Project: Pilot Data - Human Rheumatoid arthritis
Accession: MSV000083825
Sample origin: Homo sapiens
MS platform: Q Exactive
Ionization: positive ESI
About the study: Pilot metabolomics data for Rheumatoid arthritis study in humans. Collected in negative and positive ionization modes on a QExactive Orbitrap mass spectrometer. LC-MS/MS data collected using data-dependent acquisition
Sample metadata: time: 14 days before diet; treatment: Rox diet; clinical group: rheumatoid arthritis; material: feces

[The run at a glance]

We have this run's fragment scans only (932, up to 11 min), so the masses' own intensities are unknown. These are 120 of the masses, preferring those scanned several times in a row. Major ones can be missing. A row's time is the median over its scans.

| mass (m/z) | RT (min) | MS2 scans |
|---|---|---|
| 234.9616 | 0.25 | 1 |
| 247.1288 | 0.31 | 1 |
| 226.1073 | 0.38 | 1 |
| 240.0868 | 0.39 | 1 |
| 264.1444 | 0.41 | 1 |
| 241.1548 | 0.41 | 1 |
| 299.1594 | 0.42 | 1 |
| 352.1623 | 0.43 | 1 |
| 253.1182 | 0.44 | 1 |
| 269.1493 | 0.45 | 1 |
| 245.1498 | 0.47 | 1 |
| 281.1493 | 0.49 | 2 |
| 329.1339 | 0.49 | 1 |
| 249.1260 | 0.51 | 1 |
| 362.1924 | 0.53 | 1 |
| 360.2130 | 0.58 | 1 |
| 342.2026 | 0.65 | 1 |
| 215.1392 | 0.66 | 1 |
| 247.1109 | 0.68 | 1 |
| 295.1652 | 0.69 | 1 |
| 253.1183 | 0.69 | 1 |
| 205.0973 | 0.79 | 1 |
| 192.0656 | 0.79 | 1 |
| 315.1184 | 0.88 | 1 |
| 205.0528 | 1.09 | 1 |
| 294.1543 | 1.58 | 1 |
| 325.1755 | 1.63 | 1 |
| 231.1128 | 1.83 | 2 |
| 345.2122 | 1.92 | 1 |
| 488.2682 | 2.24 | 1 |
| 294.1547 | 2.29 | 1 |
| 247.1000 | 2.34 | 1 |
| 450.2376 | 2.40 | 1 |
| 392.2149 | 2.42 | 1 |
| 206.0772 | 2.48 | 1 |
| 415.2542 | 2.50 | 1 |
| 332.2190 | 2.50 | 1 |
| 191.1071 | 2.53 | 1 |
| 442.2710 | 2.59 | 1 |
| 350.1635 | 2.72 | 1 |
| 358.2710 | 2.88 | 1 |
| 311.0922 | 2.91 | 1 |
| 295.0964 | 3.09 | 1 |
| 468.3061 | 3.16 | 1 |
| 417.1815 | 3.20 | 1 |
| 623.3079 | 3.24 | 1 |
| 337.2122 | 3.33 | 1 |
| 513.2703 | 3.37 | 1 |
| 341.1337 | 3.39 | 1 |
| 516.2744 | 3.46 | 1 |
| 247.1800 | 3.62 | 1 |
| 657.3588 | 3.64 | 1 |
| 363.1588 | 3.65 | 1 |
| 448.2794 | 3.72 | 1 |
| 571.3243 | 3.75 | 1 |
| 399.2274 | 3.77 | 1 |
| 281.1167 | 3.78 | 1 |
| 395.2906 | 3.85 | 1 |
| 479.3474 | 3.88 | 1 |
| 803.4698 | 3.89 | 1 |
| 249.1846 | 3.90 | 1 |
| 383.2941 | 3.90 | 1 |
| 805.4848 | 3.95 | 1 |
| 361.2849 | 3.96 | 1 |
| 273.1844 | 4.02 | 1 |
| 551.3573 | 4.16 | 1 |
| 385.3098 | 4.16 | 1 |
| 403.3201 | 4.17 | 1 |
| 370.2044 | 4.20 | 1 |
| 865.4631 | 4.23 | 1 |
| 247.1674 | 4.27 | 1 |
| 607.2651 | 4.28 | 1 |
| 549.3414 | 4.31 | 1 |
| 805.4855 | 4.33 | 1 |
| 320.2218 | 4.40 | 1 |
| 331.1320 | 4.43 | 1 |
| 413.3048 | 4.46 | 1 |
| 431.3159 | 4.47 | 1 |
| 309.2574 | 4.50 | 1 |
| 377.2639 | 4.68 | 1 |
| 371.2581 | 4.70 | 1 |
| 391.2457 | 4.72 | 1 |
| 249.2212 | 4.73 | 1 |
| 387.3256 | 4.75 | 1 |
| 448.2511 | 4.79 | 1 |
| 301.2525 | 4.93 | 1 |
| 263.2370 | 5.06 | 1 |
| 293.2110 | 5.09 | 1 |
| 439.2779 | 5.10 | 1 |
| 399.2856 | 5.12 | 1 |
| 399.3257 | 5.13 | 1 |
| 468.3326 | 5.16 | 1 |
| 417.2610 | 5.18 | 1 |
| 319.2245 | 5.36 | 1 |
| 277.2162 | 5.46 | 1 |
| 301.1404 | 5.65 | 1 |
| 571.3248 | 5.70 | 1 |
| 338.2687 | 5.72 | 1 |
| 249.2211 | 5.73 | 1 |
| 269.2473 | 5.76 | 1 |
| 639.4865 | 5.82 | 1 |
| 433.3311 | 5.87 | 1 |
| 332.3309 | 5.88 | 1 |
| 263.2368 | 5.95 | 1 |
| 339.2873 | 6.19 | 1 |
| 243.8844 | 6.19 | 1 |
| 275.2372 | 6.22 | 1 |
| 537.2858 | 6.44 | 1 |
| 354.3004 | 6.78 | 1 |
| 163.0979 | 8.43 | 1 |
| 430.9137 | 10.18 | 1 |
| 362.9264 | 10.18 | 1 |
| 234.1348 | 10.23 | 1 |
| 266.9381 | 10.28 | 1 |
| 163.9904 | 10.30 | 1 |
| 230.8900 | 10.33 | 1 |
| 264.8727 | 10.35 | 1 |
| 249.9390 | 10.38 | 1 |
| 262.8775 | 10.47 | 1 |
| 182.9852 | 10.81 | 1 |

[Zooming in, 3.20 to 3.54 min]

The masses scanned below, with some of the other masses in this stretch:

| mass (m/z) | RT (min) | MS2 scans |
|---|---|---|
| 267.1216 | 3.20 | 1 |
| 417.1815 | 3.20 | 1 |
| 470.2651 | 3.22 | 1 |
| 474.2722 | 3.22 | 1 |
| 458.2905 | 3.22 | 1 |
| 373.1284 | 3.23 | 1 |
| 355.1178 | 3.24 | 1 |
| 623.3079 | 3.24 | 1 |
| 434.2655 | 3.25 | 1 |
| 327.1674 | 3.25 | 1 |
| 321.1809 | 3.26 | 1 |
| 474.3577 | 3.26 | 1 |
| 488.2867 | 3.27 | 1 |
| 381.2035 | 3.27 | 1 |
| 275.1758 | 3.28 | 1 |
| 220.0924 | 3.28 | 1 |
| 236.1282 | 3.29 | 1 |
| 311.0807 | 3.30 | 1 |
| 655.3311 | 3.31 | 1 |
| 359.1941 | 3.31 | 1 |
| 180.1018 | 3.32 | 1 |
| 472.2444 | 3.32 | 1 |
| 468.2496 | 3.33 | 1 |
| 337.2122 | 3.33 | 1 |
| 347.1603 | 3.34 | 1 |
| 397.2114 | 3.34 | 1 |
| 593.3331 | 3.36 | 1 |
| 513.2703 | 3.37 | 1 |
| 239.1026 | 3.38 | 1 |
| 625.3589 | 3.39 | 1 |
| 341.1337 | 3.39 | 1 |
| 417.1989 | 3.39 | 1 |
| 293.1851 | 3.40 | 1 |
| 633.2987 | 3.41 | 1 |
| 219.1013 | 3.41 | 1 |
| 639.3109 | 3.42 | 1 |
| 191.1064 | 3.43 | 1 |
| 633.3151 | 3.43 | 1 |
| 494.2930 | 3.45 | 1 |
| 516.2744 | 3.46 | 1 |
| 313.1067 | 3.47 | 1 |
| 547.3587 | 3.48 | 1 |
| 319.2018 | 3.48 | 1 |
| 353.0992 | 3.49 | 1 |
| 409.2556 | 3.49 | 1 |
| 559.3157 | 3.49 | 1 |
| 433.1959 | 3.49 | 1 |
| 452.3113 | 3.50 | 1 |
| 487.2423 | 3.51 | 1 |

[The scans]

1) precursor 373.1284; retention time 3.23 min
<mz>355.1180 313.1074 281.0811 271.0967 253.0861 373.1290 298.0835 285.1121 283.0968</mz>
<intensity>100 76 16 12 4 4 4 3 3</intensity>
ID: Ion formula C20H21O7+; adduct and structure open.
Peak formulas, by exact mass:
271.0967 = C16H15O4+
281.0811 = C17H13O4+ (C3H8O3 lost)
313.1074 = C18H17O5+ (C2H4O2 lost)
355.1180 = C20H19O6+ (H2O lost)
373.1290 = C20H21O7+ precursor

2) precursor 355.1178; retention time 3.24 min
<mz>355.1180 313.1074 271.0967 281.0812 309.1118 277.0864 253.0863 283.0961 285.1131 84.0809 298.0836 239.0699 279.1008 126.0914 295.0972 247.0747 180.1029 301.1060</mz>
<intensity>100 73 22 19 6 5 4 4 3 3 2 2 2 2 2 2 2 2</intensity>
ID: Ion formula C20H19O6+; adduct and structure open.
Peak formulas, by exact mass:
253.0863 = C16H13O3+
271.0967 = C16H15O4+ (C4H4O2 lost)
277.0864 = C18H13O3+ (C2H6O3 lost)
281.0812 = C17H13O4+ (C3H6O2 lost)
283.0961 = C17H15O4+ (C3H4O2 lost)
309.1118 = C19H17O4+ (CH2O2 lost)
313.1074 = C18H17O5+ (C2H2O lost)
355.1180 = C20H19O6+ precursor

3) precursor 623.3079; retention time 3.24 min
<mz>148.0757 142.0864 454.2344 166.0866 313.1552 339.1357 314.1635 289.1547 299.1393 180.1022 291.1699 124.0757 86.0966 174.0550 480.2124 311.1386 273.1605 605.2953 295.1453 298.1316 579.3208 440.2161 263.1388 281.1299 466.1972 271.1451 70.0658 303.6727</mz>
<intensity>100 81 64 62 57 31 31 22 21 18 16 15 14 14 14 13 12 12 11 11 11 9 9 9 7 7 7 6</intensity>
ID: Likely formula C33H42N4O8 ([M+H]+, ion C33H43N4O8+). Likely class: Tetrapyrroles and derivatives.
Peak formulas, by exact mass:
70.0658 = C4H8N+
86.0966 = C5H12N+
124.0757 = C7H10NO+
142.0864 = C7H12NO2+
148.0757 = C9H10NO+
166.0866 = C9H12NO2+
174.0550 = C10H8NO2+
180.1022 = C10H14NO2+
263.1388 = C14H19N2O3+
271.1451 = C16H19N2O2+
273.1605 = C16H21N2O2+
289.1547 = C16H21N2O3+
291.1699 = C16H23N2O3+
295.1453 = C18H19N2O2+
298.1316 = C17H18N2O3+•
299.1393 = C17H19N2O3+
311.1386 = C18H19N2O3+
313.1552 = C18H21N2O3+
314.1635 = C18H22N2O3+•
339.1357 = C22H17N3O+•
454.2344 = C25H32N3O5+
466.1972 = C25H28N3O6+
480.2124 = C26H30N3O6+
605.2953 = C33H41N4O7+ (H2O lost)

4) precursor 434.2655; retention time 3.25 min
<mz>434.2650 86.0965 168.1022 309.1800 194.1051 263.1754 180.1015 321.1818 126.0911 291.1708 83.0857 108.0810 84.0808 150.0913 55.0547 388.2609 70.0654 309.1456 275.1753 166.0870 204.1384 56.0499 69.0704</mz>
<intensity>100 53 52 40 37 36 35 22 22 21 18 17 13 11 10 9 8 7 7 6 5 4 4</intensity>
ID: Ion formula C23H36N3O5+; adduct and structure open.
Peak formulas, by exact mass:
55.0547 = C4H7+
56.0499 = C3H6N+
69.0704 = C5H9+
70.0654 = C4H8N+
83.0857 = C6H11+
84.0808 = C5H10N+
86.0965 = C5H12N+
108.0810 = C7H10N+
126.0911 = C7H12NO+
150.0913 = C9H12NO+
166.0870 = C9H12NO2+
168.1022 = C9H14NO2+
180.1015 = C10H14NO2+
194.1051 = C10H14N2O2+•
204.1384 = C13H18NO+
263.1754 = C15H23N2O2+
275.1753 = C16H23N2O2+
291.1708 = C16H23N2O3+
309.1456 = C15H21N2O5+
309.1800 = C16H25N2O4+
321.1818 = C17H25N2O4+
388.2609 = C22H34N3O3+ (CH2O2 lost)
434.2650 = C23H36N3O5+ precursor

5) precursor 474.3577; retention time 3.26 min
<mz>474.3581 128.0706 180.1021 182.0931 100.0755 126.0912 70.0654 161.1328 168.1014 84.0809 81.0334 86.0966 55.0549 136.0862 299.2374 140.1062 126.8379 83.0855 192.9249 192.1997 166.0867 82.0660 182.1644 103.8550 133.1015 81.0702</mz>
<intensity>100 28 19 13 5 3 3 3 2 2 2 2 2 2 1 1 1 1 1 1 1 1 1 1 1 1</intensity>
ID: Best ion formula, uncertain: C29H48NO4+. Another ion of the same compound would help confirm this.
Peak formulas, by exact mass:
55.0549 = C4H7+
70.0654 = C4H8N+
81.0334 = C5H5O+
82.0660 = C5H8N+
83.0855 = C6H11+
84.0809 = C5H10N+
86.0966 = C5H12N+
100.0755 = C5H10NO+
126.0912 = C7H12NO+
128.0706 = C6H10NO2+
133.1015 = C10H13+
140.1062 = C8H14NO+
161.1328 = C12H17+
166.0867 = C9H12NO2+
168.1014 = C9H14NO2+
180.1021 = C10H14NO2+
182.0931 = C10H14O3+•
299.2374 = C21H31O+
474.3581 = C29H48NO4+ precursor

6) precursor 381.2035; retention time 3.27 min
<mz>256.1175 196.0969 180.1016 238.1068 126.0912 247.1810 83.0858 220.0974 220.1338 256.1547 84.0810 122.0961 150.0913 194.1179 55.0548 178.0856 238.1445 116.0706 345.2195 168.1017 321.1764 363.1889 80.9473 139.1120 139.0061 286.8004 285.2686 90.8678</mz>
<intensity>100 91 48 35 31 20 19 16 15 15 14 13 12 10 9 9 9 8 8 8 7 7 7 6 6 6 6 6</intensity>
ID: Small ions: 150.0913 C9H12NO+, 139.1120 C9H15O+, 126.0912 C7H12NO+, 122.0961 C8H12N+, 116.0706 C5H10NO2+, 84.0810 C5H10N+, 83.0858 C6H11+, 55.0548 C4H7+. No confident formula. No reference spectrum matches.

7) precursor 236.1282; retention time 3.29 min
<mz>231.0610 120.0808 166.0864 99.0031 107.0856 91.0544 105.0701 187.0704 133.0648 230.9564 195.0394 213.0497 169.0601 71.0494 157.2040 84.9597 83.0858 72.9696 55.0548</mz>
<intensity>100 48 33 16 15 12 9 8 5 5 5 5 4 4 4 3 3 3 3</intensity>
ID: Best ion formula, uncertain: C13H18NO3+. Much of the strong signal is not assigned to this ion.

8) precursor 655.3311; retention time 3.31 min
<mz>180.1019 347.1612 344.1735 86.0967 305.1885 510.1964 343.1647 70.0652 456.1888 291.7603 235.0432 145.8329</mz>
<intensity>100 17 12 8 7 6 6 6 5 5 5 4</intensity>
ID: Small ions: 86.0967 C5H12N+, 70.0652 C4H8N+. No confident formula. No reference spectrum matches.

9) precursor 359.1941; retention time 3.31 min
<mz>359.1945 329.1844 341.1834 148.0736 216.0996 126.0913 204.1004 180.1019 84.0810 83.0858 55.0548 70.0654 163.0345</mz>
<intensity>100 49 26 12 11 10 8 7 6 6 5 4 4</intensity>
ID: Likely formula C18H28N2O4 ([M+Na]+, ion C18H28N2NaO4+).
Peak formulas, by exact mass:
55.0548 = C4H7+
70.0654 = C4H8N+
83.0858 = C6H11+
84.0810 = C5H10N+
126.0913 = C7H12NO+
148.0736 = C7H11NNaO+
180.1019 = C10H14NO2+
204.1004 = C10H15NNaO2+
216.0996 = C11H15NNaO2+
329.1844 = C17H26N2NaO3+ (CH2O lost)
341.1834 = C18H26N2NaO3+ (H2O lost)
359.1945 = C18H28N2NaO4+ precursor

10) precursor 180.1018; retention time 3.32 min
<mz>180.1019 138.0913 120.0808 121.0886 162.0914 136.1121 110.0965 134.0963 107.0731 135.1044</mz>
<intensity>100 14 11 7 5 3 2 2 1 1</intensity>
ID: Ion formula C10H14NO2+; adduct and structure open.
Peak formulas, by exact mass:
110.0965 = C7H12N+ (C3H2O2 lost)
120.0808 = C8H10N+ (C2H4O2 lost)
121.0886 = C8H11N+•
134.0963 = C9H12N+ (CH2O2 lost)
136.1121 = C9H14N+ (CO2 lost)
138.0913 = C8H12NO+ (C2H2O lost)
162.0914 = C10H12NO+ (H2O lost)
180.1019 = C10H14NO2+ precursor

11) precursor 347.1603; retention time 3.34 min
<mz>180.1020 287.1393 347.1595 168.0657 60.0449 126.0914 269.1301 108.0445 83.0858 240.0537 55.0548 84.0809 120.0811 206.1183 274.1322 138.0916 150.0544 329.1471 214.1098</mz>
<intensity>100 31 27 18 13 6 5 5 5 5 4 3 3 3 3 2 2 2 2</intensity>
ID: Ion formula C18H23N2O5+; adduct and structure open.
Peak formulas, by exact mass:
55.0548 = C4H7+
60.0449 = C2H6NO+
83.0858 = C6H11+
108.0445 = C6H6NO+
126.0914 = C7H12NO+
168.0657 = C8H10NO3+
180.1020 = C10H14NO2+
287.1393 = C16H19N2O3+ (C2H4O2 lost)
347.1595 = C18H23N2O5+ precursor

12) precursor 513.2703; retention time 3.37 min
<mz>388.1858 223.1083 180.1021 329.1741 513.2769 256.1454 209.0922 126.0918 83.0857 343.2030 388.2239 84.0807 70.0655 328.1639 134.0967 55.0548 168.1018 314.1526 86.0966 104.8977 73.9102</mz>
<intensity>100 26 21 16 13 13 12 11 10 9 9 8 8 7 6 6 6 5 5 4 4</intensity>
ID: Small ions: 134.0967 C9H12N+, 126.0918 C7H12NO+, 84.0807 C5H10N+, 83.0857 C6H11+, 70.0655 C4H8N+, 55.0548 C4H7+. Ranked ion formulas (unconfirmed): C27H37N4O6+, score 0.09. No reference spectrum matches.

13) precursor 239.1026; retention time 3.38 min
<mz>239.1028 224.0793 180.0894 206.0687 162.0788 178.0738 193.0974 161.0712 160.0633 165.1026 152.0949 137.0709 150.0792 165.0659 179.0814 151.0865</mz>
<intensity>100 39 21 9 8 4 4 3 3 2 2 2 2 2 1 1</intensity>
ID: Likely formula C11H14N2O4 ([M+H]+, ion C11H15N2O4+).
Peak formulas, by exact mass:
137.0709 = C7H9N2O+
161.0712 = C9H9N2O+ (C2H6O3 lost)
162.0788 = C9H10N2O+•
165.0659 = C8H9N2O2+ (C3H6O2 lost)
165.1026 = C9H13N2O+ (C2H2O3 lost)
178.0738 = C9H10N2O2+•
180.0894 = C9H12N2O2+•
193.0974 = C10H13N2O2+ (CH2O2 lost)
206.0687 = C10H10N2O3+•
224.0793 = C10H12N2O4+•
239.1028 = C11H15N2O4+ precursor

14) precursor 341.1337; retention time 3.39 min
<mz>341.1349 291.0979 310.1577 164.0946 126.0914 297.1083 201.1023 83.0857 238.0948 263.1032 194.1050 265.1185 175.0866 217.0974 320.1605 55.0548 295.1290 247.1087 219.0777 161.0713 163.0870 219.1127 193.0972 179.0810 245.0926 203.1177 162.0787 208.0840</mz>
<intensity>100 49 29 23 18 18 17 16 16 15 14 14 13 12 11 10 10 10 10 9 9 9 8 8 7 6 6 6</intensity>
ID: Precursor loses CH2O2 to 295.1290, C6H10O5 to 179.0810, C6H12O6 to 161.0713. Small ions: 126.0914 C7H12NO+, 83.0857 C6H11+, 55.0548 C4H7+. No confident formula. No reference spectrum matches.

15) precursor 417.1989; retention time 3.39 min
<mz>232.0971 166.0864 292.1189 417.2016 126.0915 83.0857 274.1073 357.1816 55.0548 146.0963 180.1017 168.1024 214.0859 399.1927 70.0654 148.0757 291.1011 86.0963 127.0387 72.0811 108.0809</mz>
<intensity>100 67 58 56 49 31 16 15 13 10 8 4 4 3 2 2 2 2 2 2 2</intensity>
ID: Small ions: 146.0963 C10H12N+, 126.0915 C7H12NO+, 83.0857 C6H11+, 55.0548 C4H7+. Ranked ion formulas (unconfirmed): C20H30N2NaO6+, score 0.13. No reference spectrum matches.

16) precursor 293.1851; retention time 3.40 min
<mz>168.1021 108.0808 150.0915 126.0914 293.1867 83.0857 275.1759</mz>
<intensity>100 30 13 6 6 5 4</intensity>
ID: Ion formula C16H25N2O3+; adduct and structure open.
Peak formulas, by exact mass:
83.0857 = C6H11+
108.0808 = C7H10N+
126.0914 = C7H12NO+
150.0915 = C9H12NO+
168.1021 = C9H14NO2+
275.1759 = C16H23N2O2+ (H2O lost)
293.1867 = C16H25N2O3+ precursor

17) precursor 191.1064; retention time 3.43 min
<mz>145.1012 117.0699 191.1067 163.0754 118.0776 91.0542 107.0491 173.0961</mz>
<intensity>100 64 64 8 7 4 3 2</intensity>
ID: Ion formula C12H15O2+; adduct and structure open. Possibly formed in the source.
Peak formulas, by exact mass:
117.0699 = C9H9+ (C3H6O2 lost)
145.1012 = C11H13+ (CH2O2 lost)
163.0754 = C10H11O2+ (C2H4 lost)
191.1067 = C12H15O2+ precursor

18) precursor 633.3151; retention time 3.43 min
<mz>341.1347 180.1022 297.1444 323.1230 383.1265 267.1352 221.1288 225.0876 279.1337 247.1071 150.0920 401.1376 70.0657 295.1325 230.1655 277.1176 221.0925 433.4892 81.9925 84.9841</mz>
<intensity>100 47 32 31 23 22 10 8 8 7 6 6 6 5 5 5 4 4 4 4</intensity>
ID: Small ions: 150.0920 C9H12NO+, 70.0657 C4H8N+. Ranked ion formulas (unconfirmed): C29H50N2O11P+, score 0.11. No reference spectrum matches.

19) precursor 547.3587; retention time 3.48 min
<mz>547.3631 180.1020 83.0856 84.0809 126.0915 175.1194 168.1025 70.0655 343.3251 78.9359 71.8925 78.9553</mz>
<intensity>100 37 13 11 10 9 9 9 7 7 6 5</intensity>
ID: Small ions: 168.1025 C9H14NO2+, 126.0915 C7H12NO+, 84.0809 C5H10N+, 83.0856 C6H11+, 70.0655 C4H8N+. Often a marker: 84.0809 (lysine or pipecolate immonium), 70.0655 (proline immonium); isomers are possible. No confident formula. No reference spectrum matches.

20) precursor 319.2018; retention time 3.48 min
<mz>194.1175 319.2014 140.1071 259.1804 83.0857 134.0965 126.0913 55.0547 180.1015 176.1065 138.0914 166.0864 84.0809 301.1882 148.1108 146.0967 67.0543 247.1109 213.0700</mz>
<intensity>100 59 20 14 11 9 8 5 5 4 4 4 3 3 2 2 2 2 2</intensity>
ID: Formula C18H26N2O3 ([M+H]+), rings plus double bonds: 7. No structure assigned.
Peak formulas, by exact mass:
55.0547 = C4H7+
83.0857 = C6H11+
126.0913 = C7H12NO+
134.0965 = C9H12N+
140.1071 = C8H14NO+
176.1065 = C11H14NO+
180.1015 = C10H14NO2+
194.1175 = C11H16NO2+
259.1804 = C16H23N2O+ (C2H4O2 lost)
319.2014 = C18H27N2O3+ precursor

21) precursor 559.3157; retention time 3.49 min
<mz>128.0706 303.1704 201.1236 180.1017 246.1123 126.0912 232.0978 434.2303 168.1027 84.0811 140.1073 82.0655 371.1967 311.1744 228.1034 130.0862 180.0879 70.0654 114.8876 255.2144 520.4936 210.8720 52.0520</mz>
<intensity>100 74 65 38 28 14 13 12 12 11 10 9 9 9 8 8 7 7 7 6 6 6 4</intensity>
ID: Small ions: 140.1073 C8H14NO+, 130.0862 C6H12NO2+, 128.0706 C6H10NO2+, 126.0912 C7H12NO+, 84.0811 C5H10N+, 82.0655 C5H8N+, 70.0654 C4H8N+. No confident formula. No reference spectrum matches.

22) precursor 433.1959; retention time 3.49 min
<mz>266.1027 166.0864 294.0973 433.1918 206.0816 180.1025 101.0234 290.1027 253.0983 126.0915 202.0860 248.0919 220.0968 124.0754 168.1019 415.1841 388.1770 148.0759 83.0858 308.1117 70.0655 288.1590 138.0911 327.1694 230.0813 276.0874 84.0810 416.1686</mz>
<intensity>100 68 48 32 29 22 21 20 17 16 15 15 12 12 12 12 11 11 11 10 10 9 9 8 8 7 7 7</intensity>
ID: Ion formula C22H29N2O7+; adduct and structure open.
Peak formulas, by exact mass:
70.0655 = C4H8N+
83.0858 = C6H11+
84.0810 = C5H10N+
101.0234 = C4H5O3+
124.0754 = C7H10NO+
126.0915 = C7H12NO+
138.0911 = C8H12NO+
148.0759 = C9H10NO+
166.0864 = C9H12NO2+
168.1019 = C9H14NO2+
180.1025 = C10H14NO2+
202.0860 = C12H12NO2+
206.0816 = C11H12NO3+
220.0968 = C12H14NO3+
230.0813 = C13H12NO3+
248.0919 = C13H14NO4+
253.0983 = C15H13N2O2+
266.1027 = C13H16NO5+
276.0874 = C14H14NO5+
288.1590 = C17H22NO3+
290.1027 = C15H16NO5+
294.0973 = C14H16NO6+
327.1694 = C19H23N2O3+
388.1770 = C21H26NO6+ (CH3NO lost)

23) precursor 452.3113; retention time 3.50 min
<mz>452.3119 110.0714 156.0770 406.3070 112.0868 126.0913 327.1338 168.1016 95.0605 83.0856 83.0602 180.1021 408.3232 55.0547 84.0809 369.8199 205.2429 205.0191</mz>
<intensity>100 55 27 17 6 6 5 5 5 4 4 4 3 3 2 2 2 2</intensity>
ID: Likely formula C24H41N3O5 ([M+H]+, ion C24H42N3O5+). Likely class: Carboxylic acids and derivatives.
Peak formulas, by exact mass:
55.0547 = C4H7+
83.0602 = C4H7N2+
83.0856 = C6H11+
95.0605 = C5H7N2+
110.0714 = C5H8N3+
112.0868 = C5H10N3+
126.0913 = C7H12NO+
156.0770 = C6H10N3O2+
168.1016 = C9H14NO2+
180.1021 = C10H14NO2+
406.3070 = C23H40N3O3+ (CH2O2 lost)
408.3232 = C23H42N3O3+ (CO2 lost)
452.3119 = C24H42N3O5+ precursor
Possible structures for C24H41N3O5 [M+H]+ (probability):
O=C(O)CCCCCCCCCCCCCCCCC(=O)NC(Cc1cnc[nH]1)C(=O)O (in silico), p=0.12
O=C(CCCCCCCC1OC1CCCCCCCCO)NC(Cc1cnc[nH]1)C(=O)O (in silico), p=0.04
none of these, p=0.84

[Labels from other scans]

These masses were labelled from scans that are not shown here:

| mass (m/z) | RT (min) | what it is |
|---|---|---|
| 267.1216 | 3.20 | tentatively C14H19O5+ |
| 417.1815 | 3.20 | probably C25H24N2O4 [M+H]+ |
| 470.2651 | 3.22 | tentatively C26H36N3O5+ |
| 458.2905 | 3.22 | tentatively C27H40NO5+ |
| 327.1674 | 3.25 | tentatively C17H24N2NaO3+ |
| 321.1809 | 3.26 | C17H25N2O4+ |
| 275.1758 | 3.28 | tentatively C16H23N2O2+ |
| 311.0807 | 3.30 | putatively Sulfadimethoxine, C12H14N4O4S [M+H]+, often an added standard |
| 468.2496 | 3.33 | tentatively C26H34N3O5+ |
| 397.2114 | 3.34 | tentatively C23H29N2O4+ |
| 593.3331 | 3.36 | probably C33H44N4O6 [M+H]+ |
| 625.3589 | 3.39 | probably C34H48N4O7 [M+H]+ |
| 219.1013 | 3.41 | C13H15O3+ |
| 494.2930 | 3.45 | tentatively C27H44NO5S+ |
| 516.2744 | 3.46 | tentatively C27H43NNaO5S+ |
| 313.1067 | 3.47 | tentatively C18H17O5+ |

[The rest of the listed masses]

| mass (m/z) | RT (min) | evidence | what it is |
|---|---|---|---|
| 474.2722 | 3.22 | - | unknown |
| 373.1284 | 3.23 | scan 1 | C20H21O7+ |
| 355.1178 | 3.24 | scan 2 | C20H19O6+ |
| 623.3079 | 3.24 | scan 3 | probably C33H42N4O8 [M+H]+ |
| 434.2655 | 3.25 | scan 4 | C23H36N3O5+ |
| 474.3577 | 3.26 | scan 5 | tentatively C29H48NO4+ |
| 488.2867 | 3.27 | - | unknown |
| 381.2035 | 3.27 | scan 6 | unknown |
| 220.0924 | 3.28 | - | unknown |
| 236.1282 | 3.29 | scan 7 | tentatively C13H18NO3+ (the spectrum may be mixed) |
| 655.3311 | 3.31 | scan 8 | unknown |
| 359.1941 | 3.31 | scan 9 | probably C18H28N2O4 [M+Na]+ |
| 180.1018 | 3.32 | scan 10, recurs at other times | C10H14NO2+ (perhaps background, or a peak's tail) |
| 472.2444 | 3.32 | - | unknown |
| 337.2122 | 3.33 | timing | probably [M+H]+ of the molecule that gives 359.1941 (C18H28N2O4) |
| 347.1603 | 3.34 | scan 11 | C18H23N2O5+ |
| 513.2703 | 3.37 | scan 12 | unknown |
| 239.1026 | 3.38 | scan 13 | probably C11H14N2O4 [M+H]+ |
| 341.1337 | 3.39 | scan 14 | unknown |
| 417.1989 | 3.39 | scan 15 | unknown |
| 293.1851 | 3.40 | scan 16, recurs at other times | C16H25N2O3+ (perhaps background, or a peak's tail) |
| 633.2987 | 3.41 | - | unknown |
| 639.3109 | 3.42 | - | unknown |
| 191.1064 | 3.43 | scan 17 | C12H15O2+ |
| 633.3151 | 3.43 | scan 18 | unknown |
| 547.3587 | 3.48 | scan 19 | unknown |
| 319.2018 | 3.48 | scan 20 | probably C18H26N2O3 [M+H]+ |
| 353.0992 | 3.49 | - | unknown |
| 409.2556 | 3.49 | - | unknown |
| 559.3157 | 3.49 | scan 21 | unknown |
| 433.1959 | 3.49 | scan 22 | C22H29N2O7+ |
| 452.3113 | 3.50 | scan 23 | probably C24H41N3O5 [M+H]+ |
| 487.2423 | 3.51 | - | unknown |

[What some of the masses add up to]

- At 3.31 min, 2 masses probably come from one molecule, C18H28N2O4: 359.1941 [M+Na]+ and 337.2122 [M+H]+.